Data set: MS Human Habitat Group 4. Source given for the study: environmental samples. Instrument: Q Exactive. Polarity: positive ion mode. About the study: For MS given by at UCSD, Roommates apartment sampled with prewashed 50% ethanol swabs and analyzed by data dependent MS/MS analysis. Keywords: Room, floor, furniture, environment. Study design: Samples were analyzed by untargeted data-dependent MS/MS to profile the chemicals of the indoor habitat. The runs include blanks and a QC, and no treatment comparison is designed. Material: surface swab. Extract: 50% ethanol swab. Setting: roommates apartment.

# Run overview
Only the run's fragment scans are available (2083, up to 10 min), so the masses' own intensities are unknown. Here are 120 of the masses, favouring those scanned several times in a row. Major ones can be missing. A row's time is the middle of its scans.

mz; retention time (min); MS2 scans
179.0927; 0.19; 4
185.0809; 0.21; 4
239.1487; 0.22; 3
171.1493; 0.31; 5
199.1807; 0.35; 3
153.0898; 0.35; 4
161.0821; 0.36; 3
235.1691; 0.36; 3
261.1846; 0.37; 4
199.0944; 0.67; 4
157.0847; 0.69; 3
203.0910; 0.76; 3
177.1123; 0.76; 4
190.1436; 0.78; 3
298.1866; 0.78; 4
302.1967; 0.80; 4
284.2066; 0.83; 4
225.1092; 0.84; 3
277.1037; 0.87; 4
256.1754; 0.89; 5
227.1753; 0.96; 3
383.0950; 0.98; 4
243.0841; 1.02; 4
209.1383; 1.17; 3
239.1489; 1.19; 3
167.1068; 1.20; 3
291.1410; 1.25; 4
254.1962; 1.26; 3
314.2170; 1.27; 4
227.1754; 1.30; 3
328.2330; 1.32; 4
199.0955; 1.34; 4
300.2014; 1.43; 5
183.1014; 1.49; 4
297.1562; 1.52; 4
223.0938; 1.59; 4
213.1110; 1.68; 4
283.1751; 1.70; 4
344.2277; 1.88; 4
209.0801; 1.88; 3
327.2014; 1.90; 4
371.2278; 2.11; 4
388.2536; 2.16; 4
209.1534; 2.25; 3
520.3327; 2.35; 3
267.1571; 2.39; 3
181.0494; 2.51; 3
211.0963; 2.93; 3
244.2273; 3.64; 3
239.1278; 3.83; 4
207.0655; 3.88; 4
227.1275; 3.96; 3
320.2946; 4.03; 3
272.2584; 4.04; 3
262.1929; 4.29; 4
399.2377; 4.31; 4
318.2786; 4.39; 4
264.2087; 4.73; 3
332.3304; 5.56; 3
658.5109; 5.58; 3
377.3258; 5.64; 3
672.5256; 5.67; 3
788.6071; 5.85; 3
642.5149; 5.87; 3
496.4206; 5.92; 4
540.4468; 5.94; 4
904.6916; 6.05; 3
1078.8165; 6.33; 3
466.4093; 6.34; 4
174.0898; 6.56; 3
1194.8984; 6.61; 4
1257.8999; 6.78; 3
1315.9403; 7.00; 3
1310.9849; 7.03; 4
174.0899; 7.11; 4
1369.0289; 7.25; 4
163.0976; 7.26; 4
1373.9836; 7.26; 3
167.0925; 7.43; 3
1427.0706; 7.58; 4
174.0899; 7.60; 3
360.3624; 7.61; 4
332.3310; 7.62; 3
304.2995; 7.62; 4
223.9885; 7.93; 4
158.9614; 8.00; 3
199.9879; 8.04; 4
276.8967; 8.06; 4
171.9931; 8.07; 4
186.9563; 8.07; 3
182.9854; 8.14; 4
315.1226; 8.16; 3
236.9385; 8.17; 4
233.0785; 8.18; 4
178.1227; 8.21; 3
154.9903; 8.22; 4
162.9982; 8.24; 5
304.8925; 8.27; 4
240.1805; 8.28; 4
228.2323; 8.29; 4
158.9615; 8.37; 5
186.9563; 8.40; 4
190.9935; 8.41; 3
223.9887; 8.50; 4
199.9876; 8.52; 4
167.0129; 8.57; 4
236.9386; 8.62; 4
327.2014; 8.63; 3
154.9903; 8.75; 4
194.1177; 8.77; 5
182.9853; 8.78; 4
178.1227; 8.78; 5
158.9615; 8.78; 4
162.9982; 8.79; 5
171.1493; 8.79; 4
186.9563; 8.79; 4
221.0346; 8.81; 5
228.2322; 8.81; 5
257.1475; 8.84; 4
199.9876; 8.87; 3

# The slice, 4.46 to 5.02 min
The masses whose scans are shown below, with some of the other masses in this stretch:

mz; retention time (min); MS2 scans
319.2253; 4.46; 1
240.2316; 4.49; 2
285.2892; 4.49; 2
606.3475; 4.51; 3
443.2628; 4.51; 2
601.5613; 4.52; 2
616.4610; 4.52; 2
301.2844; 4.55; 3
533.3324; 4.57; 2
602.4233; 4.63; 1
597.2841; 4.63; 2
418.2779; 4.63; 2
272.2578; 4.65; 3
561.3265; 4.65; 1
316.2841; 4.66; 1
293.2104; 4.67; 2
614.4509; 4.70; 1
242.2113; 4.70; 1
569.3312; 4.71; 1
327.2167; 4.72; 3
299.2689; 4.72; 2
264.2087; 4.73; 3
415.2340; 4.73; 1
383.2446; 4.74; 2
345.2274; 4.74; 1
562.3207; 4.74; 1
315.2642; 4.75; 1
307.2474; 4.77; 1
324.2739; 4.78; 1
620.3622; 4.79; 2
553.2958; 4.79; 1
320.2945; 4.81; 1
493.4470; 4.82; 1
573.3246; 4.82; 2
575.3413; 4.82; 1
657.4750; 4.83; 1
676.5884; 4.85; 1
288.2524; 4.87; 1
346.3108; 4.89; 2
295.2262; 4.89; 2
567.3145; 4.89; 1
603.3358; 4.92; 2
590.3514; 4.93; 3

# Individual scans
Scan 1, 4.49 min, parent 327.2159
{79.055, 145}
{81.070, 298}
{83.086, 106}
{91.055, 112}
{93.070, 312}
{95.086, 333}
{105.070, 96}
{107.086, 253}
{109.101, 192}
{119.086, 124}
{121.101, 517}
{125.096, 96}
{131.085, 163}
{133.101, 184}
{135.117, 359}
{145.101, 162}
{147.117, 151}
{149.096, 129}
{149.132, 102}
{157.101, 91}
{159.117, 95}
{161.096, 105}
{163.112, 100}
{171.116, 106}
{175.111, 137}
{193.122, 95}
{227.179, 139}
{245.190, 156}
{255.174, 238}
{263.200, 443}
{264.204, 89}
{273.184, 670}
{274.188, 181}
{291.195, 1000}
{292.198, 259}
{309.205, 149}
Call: Ion C18H31O5+, likely [M+H]+ of C18H30O5; structure open.
Peaks:
79.055 = C6H7+
81.070 = C6H9+
83.086 = C6H11+
91.055 = C7H7+
93.070 = C7H9+
95.086 = C7H11+
105.070 = C8H9+
107.086 = C8H11+
109.101 = C8H13+
119.086 = C9H11+
121.101 = C9H13+
125.096 = C8H13O+
131.085 = C10H11+
135.117 = C10H15+ (loss of C8H16O5)
145.101 = C11H13+
147.117 = C11H15+ (loss of C7H16O5)
149.096 = C10H13O+ (loss of C8H18O4)
149.132 = C11H17+ (loss of C7H14O5)
157.101 = C12H13+
159.117 = C12H15+
161.096 = C11H13O+
163.112 = C11H15O+ (loss of C7H16O4)
171.116 = C13H15+
175.111 = C12H15O+
193.122 = C12H17O2+ (loss of C6H14O3)
227.179 = C17H23+
245.190 = C17H25O+
255.174 = C18H23O+
263.200 = C17H27O2+ (loss of CH2O2 + H2O)
273.184 = C18H25O2+ (loss of 3 H2O)
291.195 = C18H27O3+ (loss of 2 H2O)
309.205 = C18H29O4+ (loss of H2O)

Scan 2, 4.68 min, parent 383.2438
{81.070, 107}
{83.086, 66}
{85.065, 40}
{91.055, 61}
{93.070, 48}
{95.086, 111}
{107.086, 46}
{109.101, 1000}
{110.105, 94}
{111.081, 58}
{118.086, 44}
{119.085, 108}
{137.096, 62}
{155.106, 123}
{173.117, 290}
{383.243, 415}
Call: Best ion formula, uncertain: C21H35O6+.
Peaks:
81.070 = C6H9+
83.086 = C6H11+
85.065 = C5H9O+
91.055 = C7H7+
93.070 = C7H9+
95.086 = C7H11+
107.086 = C8H11+
109.101 = C8H13+
111.081 = C7H11O+
119.085 = C9H11+
137.096 = C9H13O+
155.106 = C9H15O2+
173.117 = C9H17O3+
383.243 = precursor

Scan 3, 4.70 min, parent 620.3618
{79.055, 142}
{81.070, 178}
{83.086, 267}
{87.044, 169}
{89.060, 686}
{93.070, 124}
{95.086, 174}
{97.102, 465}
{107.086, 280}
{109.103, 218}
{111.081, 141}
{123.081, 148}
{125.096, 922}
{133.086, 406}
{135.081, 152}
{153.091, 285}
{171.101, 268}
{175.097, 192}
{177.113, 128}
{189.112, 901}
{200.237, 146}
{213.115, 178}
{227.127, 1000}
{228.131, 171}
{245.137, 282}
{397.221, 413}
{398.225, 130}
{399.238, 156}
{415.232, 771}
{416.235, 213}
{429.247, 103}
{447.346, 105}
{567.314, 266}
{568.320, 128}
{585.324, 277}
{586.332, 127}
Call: Best ion formula, uncertain: C30H54NO12+.
Peaks:
79.055 = C6H7+
81.070 = C6H9+
83.086 = C6H11+
87.044 = C4H7O2+
89.060 = C4H9O2+
93.070 = C7H9+
95.086 = C7H11+
97.102 = C7H13+
107.086 = C8H11+
111.081 = C7H11O+
123.081 = C8H11O+
125.096 = C8H13O+
135.081 = C9H11O+
153.091 = C9H13O2+
171.101 = C9H15O3+
175.097 = C8H15O4+
177.113 = C8H17O4+
189.112 = C9H17O4+
200.237 = C13H30N+
213.115 = C14H15NO+•
227.127 = C12H19O4+
245.137 = C12H21O5+
397.221 = C21H33O7+
399.238 = C21H35O7+
415.232 = C21H35O8+
429.247 = C22H37O8+ (loss of C8H17NO4)
447.346 = C28H47O4+ (loss of C2H7NO8)
567.314 = C30H47O10+ (loss of 2 H2O + NH3)
586.332 = C30H50O11+•

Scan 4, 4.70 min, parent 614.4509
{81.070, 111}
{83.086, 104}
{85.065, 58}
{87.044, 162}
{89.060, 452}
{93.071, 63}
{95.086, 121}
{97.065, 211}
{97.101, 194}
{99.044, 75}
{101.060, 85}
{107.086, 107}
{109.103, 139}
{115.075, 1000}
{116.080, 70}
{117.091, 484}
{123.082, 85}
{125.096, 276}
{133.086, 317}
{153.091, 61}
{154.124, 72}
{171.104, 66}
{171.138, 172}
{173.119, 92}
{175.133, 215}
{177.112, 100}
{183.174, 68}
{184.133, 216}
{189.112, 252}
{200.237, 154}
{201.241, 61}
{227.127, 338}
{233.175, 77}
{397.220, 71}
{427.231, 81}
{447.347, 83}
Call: Fragments with one fitting formula: 125.096 C8H13O+, 117.091 C6H13O2+, 115.075 C6H11O2+, 107.086 C8H11+, 101.060 C5H9O2+, 99.044 C5H7O2+, 97.101 C7H13+, 97.065 C6H9O+, 95.086 C7H11+, 89.060 C4H9O2+, 87.044 C4H7O2+, 85.065 C5H9O+, 83.086 C6H11+, 81.070 C6H9+. Often a marker: 89.060 (polyethylene glycol unit); isomers are possible. No confident formula. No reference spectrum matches.

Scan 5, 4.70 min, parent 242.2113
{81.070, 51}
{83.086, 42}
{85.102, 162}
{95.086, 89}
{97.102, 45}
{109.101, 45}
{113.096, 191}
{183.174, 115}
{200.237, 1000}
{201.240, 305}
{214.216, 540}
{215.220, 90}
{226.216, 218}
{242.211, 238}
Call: The ion is C14H28NO2+.

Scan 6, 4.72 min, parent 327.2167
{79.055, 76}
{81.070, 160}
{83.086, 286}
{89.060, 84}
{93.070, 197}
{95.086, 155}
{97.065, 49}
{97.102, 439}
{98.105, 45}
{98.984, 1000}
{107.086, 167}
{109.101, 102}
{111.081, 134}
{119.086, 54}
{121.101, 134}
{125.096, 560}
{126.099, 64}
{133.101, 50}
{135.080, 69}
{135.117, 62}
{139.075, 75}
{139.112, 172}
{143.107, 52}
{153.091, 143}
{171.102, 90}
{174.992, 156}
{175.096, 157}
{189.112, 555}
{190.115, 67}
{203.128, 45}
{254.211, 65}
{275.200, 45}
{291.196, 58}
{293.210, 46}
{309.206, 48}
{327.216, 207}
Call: Best ion formula, uncertain: C18H31O5+.
Peaks:
79.055 = C6H7+
81.070 = C6H9+
83.086 = C6H11+
93.070 = C7H9+
95.086 = C7H11+
97.065 = C6H9O+
97.102 = C7H13+
107.086 = C8H11+
109.101 = C8H13+
111.081 = C7H11O+
119.086 = C9H11+
121.101 = C9H13+
125.096 = C8H13O+
135.080 = C9H11O+ (loss of C9H20O4)
135.117 = C10H15+ (loss of C8H16O5)
139.075 = C8H11O2+ (loss of C10H20O3)
139.112 = C9H15O+ (loss of C9H16O4)
143.107 = C8H15O2+ (loss of C10H16O3)
153.091 = C9H13O2+ (loss of C9H18O3)
171.102 = C9H15O3+ (loss of C9H16O2)
175.096 = C8H15O4+ (loss of C10H16O)
189.112 = C9H17O4+ (loss of C9H14O)
203.128 = C10H19O4+ (loss of C8H12O)
291.196 = C18H27O3+ (loss of 2 H2O)
309.206 = C18H29O4+ (loss of H2O)
327.216 = precursor

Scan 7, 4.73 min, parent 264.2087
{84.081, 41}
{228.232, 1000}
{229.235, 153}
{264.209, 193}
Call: Best ion formula, uncertain: C14H31ClNO+.
Peaks:
84.081 = C5H10N+
228.232 = C14H30NO+ (loss of HCl)
264.209 = precursor

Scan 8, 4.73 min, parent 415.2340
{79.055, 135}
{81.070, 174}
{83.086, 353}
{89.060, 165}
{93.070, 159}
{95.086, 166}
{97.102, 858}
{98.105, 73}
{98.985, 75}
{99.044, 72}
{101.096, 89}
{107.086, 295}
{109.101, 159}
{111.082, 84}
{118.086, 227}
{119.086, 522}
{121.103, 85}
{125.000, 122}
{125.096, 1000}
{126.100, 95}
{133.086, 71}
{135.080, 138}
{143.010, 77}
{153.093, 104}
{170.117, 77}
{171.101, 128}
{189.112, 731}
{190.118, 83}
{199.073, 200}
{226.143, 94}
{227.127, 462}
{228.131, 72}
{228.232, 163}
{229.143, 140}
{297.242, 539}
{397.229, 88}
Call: The ion is C21H35O8+.
Peaks:
79.055 = C6H7+
81.070 = C6H9+
83.086 = C6H11+
89.060 = C4H9O2+
93.070 = C7H9+
95.086 = C7H11+
97.102 = C7H13+
99.044 = C5H7O2+
101.096 = C6H13O+
107.086 = C8H11+
109.101 = C8H13+
119.086 = C9H11+
125.096 = C8H13O+
135.080 = C9H11O+
171.101 = C9H15O3+
189.112 = C9H17O4+
227.127 = C12H19O4+ (loss of C9H16O4)
229.143 = C12H21O4+ (loss of C9H14O4)
297.242 = C18H33O3+ (loss of C3H2O5)

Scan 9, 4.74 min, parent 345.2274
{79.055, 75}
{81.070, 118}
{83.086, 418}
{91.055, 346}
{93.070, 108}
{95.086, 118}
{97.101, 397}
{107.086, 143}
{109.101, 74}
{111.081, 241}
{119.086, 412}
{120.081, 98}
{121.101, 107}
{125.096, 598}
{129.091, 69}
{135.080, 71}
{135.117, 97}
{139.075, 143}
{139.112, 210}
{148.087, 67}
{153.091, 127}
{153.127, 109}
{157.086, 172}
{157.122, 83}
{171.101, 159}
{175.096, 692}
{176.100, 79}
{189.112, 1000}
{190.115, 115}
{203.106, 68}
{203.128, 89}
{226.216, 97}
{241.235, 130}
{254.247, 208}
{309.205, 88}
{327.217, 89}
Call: Ion C18H33O6+, likely [M+H]+ of C18H32O6; structure open.
Structure candidates for C18H32O6 [M+H]+, most likely first:
O=C(O)CCCCCCCCCOC(=O)CCCCCCC(=O)O (in silico): 10%
other: 90%
Peaks:
79.055 = C6H7+
81.070 = C6H9+
83.086 = C6H11+
91.055 = C7H7+
93.070 = C7H9+
95.086 = C7H11+
97.101 = C7H13+
107.086 = C8H11+
109.101 = C8H13+
111.081 = C7H11O+
119.086 = C9H11+
121.101 = C9H13+
125.096 = C8H13O+
129.091 = C7H13O2+
135.080 = C9H11O+
135.117 = C10H15+
139.075 = C8H11O2+
139.112 = C9H15O+
153.091 = C9H13O2+ (loss of C9H20O4)
153.127 = C10H17O+ (loss of C8H16O5)
157.086 = C8H13O3+ (loss of C10H20O3)
157.122 = C9H17O2+ (loss of C9H16O4)
171.101 = C9H15O3+ (loss of C9H18O3)
175.096 = C8H15O4+ (loss of C10H18O2)
189.112 = C9H17O4+ (loss of C9H16O2)
203.128 = C10H19O4+ (loss of C8H14O2)
309.205 = C18H29O4+ (loss of 2 H2O)
327.217 = C18H31O5+ (loss of H2O)

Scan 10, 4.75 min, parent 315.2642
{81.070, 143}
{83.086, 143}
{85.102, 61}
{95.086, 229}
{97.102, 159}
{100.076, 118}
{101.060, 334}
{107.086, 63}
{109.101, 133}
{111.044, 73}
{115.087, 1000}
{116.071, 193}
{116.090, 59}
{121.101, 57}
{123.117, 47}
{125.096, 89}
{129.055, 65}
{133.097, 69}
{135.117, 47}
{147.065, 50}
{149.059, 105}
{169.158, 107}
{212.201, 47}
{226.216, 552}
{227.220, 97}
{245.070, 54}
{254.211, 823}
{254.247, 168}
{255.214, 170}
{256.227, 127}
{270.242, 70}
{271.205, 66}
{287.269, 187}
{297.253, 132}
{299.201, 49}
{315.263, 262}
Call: Ion C17H35N2O3+, likely [M+H]+ of C17H34N2O3; structure open.
Structure candidates for C17H34N2O3 [M+H]+, most likely first:
2-amino-5-(dodecanoylamino)pentanoic acid, CCCCCCCCCCCC(=O)NCCCC(N)C(=O)O: 16%
4-(dodecanoylamino)butylcarbamic acid, CCCCCCCCCCCC(=O)NCCCCNC(=O)O: 9%
other: 75%
Peaks:
81.070 = C6H9+
83.086 = C6H11+
85.102 = C6H13+
95.086 = C7H11+
97.102 = C7H13+
100.076 = C5H10NO+
101.060 = C5H9O2+
107.086 = C8H11+
109.101 = C8H13+
111.044 = C6H7O2+
115.087 = C5H11N2O+
116.071 = C5H10NO2+ (loss of C12H25NO)
121.101 = C9H13+
123.117 = C9H15+ (loss of C8H20N2O3)
125.096 = C8H13O+ (loss of C9H22N2O2)
129.055 = C6H9O3+ (loss of C11H26N2)
135.117 = C10H15+
149.059 = C9H9O2+
169.158 = C11H21O+ (loss of C6H14N2O2)
212.201 = C13H26NO+ (loss of C4H9NO2)
226.216 = C14H28NO+ (loss of C3H7NO2)
254.211 = C15H28NO2+ (loss of C2H7NO)
254.247 = C16H32NO+ (loss of CH3NO2)
256.227 = C15H30NO2+ (loss of C2H5NO)
270.242 = C16H32NO2+ (loss of CH3NO)
287.269 = C16H35N2O2+ (loss of CO)
297.253 = C17H33N2O2+ (loss of H2O)
315.263 = precursor

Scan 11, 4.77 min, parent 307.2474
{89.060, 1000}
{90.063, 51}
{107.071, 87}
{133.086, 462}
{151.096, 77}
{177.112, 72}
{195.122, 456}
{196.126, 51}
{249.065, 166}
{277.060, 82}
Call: Ion C16H35O5+, likely [M+H]+ of C16H34O5; structure open. Likely class: Organooxygen compounds.
Structure candidates for C16H34O5 [M+H]+, most likely first:
CCCCCCCCOCCOCCOCCOCCO: 34%
other: 66%
Peaks:
89.060 = C4H9O2+
107.071 = C4H11O3+
151.096 = C6H15O4+ (loss of C10H20O)
177.112 = C8H17O4+ (loss of C8H18O)
195.122 = C8H19O5+ (loss of C8H16)

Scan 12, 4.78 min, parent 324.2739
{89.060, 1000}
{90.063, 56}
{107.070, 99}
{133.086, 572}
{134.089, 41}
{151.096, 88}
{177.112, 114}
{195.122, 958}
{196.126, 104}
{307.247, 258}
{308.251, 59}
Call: Comes out with scan 11, and the two masses fit one molecule, C16H34O5, as [M+H]+ there and [M+NH4]+ here. [M+NH4]+ of C16H34O5, probably CCCCCCCCOCCOCCOCCOCCO. Likely class: Organooxygen compounds.
Structure candidates for C16H34O5 [M+NH4]+, most likely first:
CCCCCCCCOCCOCCOCCOCCO: 71%
other: 29%
Peaks:
89.060 = C4H9O2+
107.070 = C4H11O3+
151.096 = C6H15O4+ (loss of C10H23NO)
177.112 = C8H17O4+
195.122 = C8H19O5+ (loss of C8H19N)
307.247 = C16H35O5+ (loss of NH3)

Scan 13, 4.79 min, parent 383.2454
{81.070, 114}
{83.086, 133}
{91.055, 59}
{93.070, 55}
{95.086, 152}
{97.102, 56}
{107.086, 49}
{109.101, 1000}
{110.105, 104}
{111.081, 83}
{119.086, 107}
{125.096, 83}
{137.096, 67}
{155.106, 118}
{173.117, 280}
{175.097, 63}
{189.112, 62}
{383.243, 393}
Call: Best ion formula, uncertain: C21H35O6+.
Peaks:
81.070 = C6H9+
83.086 = C6H11+
91.055 = C7H7+
93.070 = C7H9+
95.086 = C7H11+
97.102 = C7H13+
107.086 = C8H11+
109.101 = C8H13+
111.081 = C7H11O+
119.086 = C9H11+
125.096 = C8H13O+
137.096 = C9H13O+
155.106 = C9H15O2+
173.117 = C9H17O3+
175.097 = C8H15O4+
189.112 = C9H17O4+ (loss of C12H18O2)
383.243 = precursor

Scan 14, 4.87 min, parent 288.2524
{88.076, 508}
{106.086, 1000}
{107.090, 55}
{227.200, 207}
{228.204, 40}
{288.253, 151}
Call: Lauryl diethanolamide, CCCCCCCCCCCC(=O)N(CCO)CCO or a close isomer (C16H33NO3, [M+H]+). Likely class: Fatty Acyls.
Structure candidates for C16H33NO3 [M+H]+, most likely first:
Lauryl diethanolamide, CCCCCCCCCCCC(=O)N(CCO)CCO: 16%
other: 84%
Peaks:
88.076 = C4H10NO+
106.086 = C4H12NO2+ (loss of C12H22O)
227.200 = C14H27O2+ (loss of C2H7NO)
288.253 = precursor

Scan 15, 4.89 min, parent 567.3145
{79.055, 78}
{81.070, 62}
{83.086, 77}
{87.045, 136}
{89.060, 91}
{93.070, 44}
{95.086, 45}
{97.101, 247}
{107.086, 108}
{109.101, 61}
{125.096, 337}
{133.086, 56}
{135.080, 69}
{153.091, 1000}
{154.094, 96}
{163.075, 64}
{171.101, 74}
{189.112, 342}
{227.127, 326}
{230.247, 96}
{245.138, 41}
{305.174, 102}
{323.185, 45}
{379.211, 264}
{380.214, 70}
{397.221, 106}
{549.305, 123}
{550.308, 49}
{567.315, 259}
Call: Precursor ion composition C30H47O10+; no structure assigned.
Peaks:
79.055 = C6H7+
81.070 = C6H9+
83.086 = C6H11+
87.045 = C4H7O2+
89.060 = C4H9O2+
93.070 = C7H9+
95.086 = C7H11+
97.101 = C7H13+
107.086 = C8H11+
109.101 = C8H13+
125.096 = C8H13O+
135.080 = C9H11O+
153.091 = C9H13O2+
163.075 = C10H11O2+
171.101 = C9H15O3+
189.112 = C9H17O4+
227.127 = C12H19O4+
245.138 = C12H21O5+
305.174 = C18H25O4+
323.185 = C18H27O5+
379.211 = C21H31O6+ (loss of C9H16O4)
397.221 = C21H33O7+ (loss of C9H14O3)
549.305 = C30H45O9+ (loss of H2O)
567.315 = precursor

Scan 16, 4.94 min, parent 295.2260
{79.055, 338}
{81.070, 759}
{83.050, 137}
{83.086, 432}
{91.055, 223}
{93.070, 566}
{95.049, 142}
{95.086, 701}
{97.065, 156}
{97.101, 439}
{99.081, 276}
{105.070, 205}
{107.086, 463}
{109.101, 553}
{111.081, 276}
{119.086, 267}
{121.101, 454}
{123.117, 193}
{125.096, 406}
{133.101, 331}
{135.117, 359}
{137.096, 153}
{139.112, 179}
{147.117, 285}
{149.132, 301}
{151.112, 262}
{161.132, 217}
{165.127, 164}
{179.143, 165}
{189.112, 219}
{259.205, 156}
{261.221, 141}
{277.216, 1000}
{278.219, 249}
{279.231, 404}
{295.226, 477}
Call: The ion is C18H31O3+.
Peaks:
79.055 = C6H7+
81.070 = C6H9+
83.050 = C5H7O+
83.086 = C6H11+
91.055 = C7H7+
93.070 = C7H9+
95.049 = C6H7O+
95.086 = C7H11+
97.065 = C6H9O+ (loss of C12H22O2)
97.101 = C7H13+ (loss of C11H18O3)
99.081 = C6H11O+ (loss of C12H20O2)
105.070 = C8H9+ (loss of C10H22O3)
107.086 = C8H11+ (loss of C10H20O3)
109.101 = C8H13+ (loss of C10H18O3)
111.081 = C7H11O+ (loss of C11H20O2)
119.086 = C9H11+ (loss of C9H20O3)
121.101 = C9H13+ (loss of C9H18O3)
123.117 = C9H15+ (loss of C9H16O3)
125.096 = C8H13O+ (loss of C10H18O2)
135.117 = C10H15+ (loss of C8H16O3)
137.096 = C9H13O+ (loss of C9H18O2)
139.112 = C9H15O+ (loss of C9H16O2)
147.117 = C11H15+ (loss of C7H16O3)
149.132 = C11H17+ (loss of C7H14O3)
151.112 = C10H15O+ (loss of C8H16O2)
161.132 = C12H17+ (loss of C6H14O3)
165.127 = C11H17O+ (loss of C7H14O2)
179.143 = C12H19O+ (loss of C6H12O2)
259.205 = C18H27O+ (loss of 2 H2O)
277.216 = C18H29O2+ (loss of H2O)
295.226 = precursor

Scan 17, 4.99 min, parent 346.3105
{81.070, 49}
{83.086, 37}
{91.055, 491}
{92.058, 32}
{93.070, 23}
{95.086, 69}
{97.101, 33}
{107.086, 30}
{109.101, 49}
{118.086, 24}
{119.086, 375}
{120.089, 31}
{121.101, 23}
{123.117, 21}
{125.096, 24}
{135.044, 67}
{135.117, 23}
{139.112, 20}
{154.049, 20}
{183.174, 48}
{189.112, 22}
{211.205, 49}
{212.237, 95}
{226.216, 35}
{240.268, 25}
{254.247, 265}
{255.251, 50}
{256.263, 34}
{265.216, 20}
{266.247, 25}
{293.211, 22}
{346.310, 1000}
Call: Ion C23H40NO+, likely [M]+ of C23H40NO; structure open. Likely class: Benzene and substituted derivatives.
Structure candidates for C23H40NO [M]+, most likely first:
CC(=O)CCCCCCCCCCCC[N+](C)(C)Cc1ccccc1: 25%
other: 75%
Peaks:
81.070 = C6H9+
83.086 = C6H11+
91.055 = C7H7+
93.070 = C7H9+
95.086 = C7H11+
97.101 = C7H13+
107.086 = C8H11+
109.101 = C8H13+
119.086 = C9H11+
121.101 = C9H13+
123.117 = C9H15+
125.096 = C8H13O+
135.117 = C10H15+
139.112 = C9H15O+
183.174 = C12H23O+ (loss of C11H17N)
211.205 = C14H27O+ (loss of C9H13N)
212.237 = C14H30N+ (loss of C9H10O)
226.216 = C14H28NO+ (loss of C9H12)
240.268 = C16H34N+ (loss of C7H6O)
254.247 = C16H32NO+ (loss of C7H8)
256.263 = C16H34NO+ (loss of C7H6)
266.247 = C17H32NO+ (loss of C6H8)
346.310 = precursor

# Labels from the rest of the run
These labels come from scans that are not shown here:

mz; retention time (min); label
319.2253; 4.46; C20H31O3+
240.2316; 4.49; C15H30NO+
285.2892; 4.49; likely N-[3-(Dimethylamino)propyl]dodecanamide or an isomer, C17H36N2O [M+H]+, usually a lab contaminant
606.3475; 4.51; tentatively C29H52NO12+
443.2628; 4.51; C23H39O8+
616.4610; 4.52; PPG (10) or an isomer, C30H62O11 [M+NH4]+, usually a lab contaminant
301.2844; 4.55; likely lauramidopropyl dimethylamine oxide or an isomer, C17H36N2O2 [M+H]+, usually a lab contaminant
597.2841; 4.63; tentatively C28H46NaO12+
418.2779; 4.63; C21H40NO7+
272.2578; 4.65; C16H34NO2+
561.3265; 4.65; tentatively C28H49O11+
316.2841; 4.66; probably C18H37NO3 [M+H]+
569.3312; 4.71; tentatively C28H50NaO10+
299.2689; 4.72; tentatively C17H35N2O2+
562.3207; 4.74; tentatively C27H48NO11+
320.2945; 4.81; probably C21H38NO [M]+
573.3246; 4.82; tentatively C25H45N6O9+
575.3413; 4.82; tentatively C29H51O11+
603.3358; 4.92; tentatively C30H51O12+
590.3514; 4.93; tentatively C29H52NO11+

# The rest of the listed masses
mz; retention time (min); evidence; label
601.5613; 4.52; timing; probably [2M+H]+ of the molecule that gives 301.2844 (likely lauramidopropyl dimethylamine oxide or an isomer), usually a lab contaminant
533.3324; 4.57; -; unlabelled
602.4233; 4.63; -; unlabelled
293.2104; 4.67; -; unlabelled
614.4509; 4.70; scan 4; unlabelled
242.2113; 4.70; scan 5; probably C14H28NO2+
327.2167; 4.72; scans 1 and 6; probably C18H30O5 [M+H]+
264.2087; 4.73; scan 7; tentatively C14H31ClNO+
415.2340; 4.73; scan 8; C21H35O8+
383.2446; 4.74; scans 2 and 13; tentatively C21H35O6+
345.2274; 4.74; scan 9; probably C18H32O6 [M+H]+
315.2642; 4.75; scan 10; probably C17H34N2O3 [M+H]+
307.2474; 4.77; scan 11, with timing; probably [M+H]+ of the molecule that gives 324.2739 (likely CCCCCCCCOCCOCCOCCOCCO), usually a lab contaminant
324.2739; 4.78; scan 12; likely CCCCCCCCOCCOCCOCCOCCO, C16H34O5 [M+NH4]+, usually a lab contaminant
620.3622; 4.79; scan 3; tentatively C30H54NO12+
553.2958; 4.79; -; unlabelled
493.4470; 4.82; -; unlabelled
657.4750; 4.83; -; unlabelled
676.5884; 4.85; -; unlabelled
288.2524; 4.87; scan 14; Lauryl diethanolamide or an isomer, C16H33NO3 [M+H]+, usually a lab contaminant
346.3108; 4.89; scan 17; probably C23H40NO [M]+
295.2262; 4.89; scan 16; C18H31O3+
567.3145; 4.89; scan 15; C30H47O10+

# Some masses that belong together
- At 4.55 min, 2 masses probably come from one molecule, likely lauramidopropyl dimethylamine oxide or an isomer (C17H36N2O2), usually a lab contaminant: 301.2844 [M+H]+ and 601.5613 [2M+H]+.
- At 4.78 min, 2 masses probably come from one molecule, likely CCCCCCCCOCCOCCOCCOCCO (C16H34O5), usually a lab contaminant: 324.2739 [M+NH4]+ and 307.2474 [M+H]+.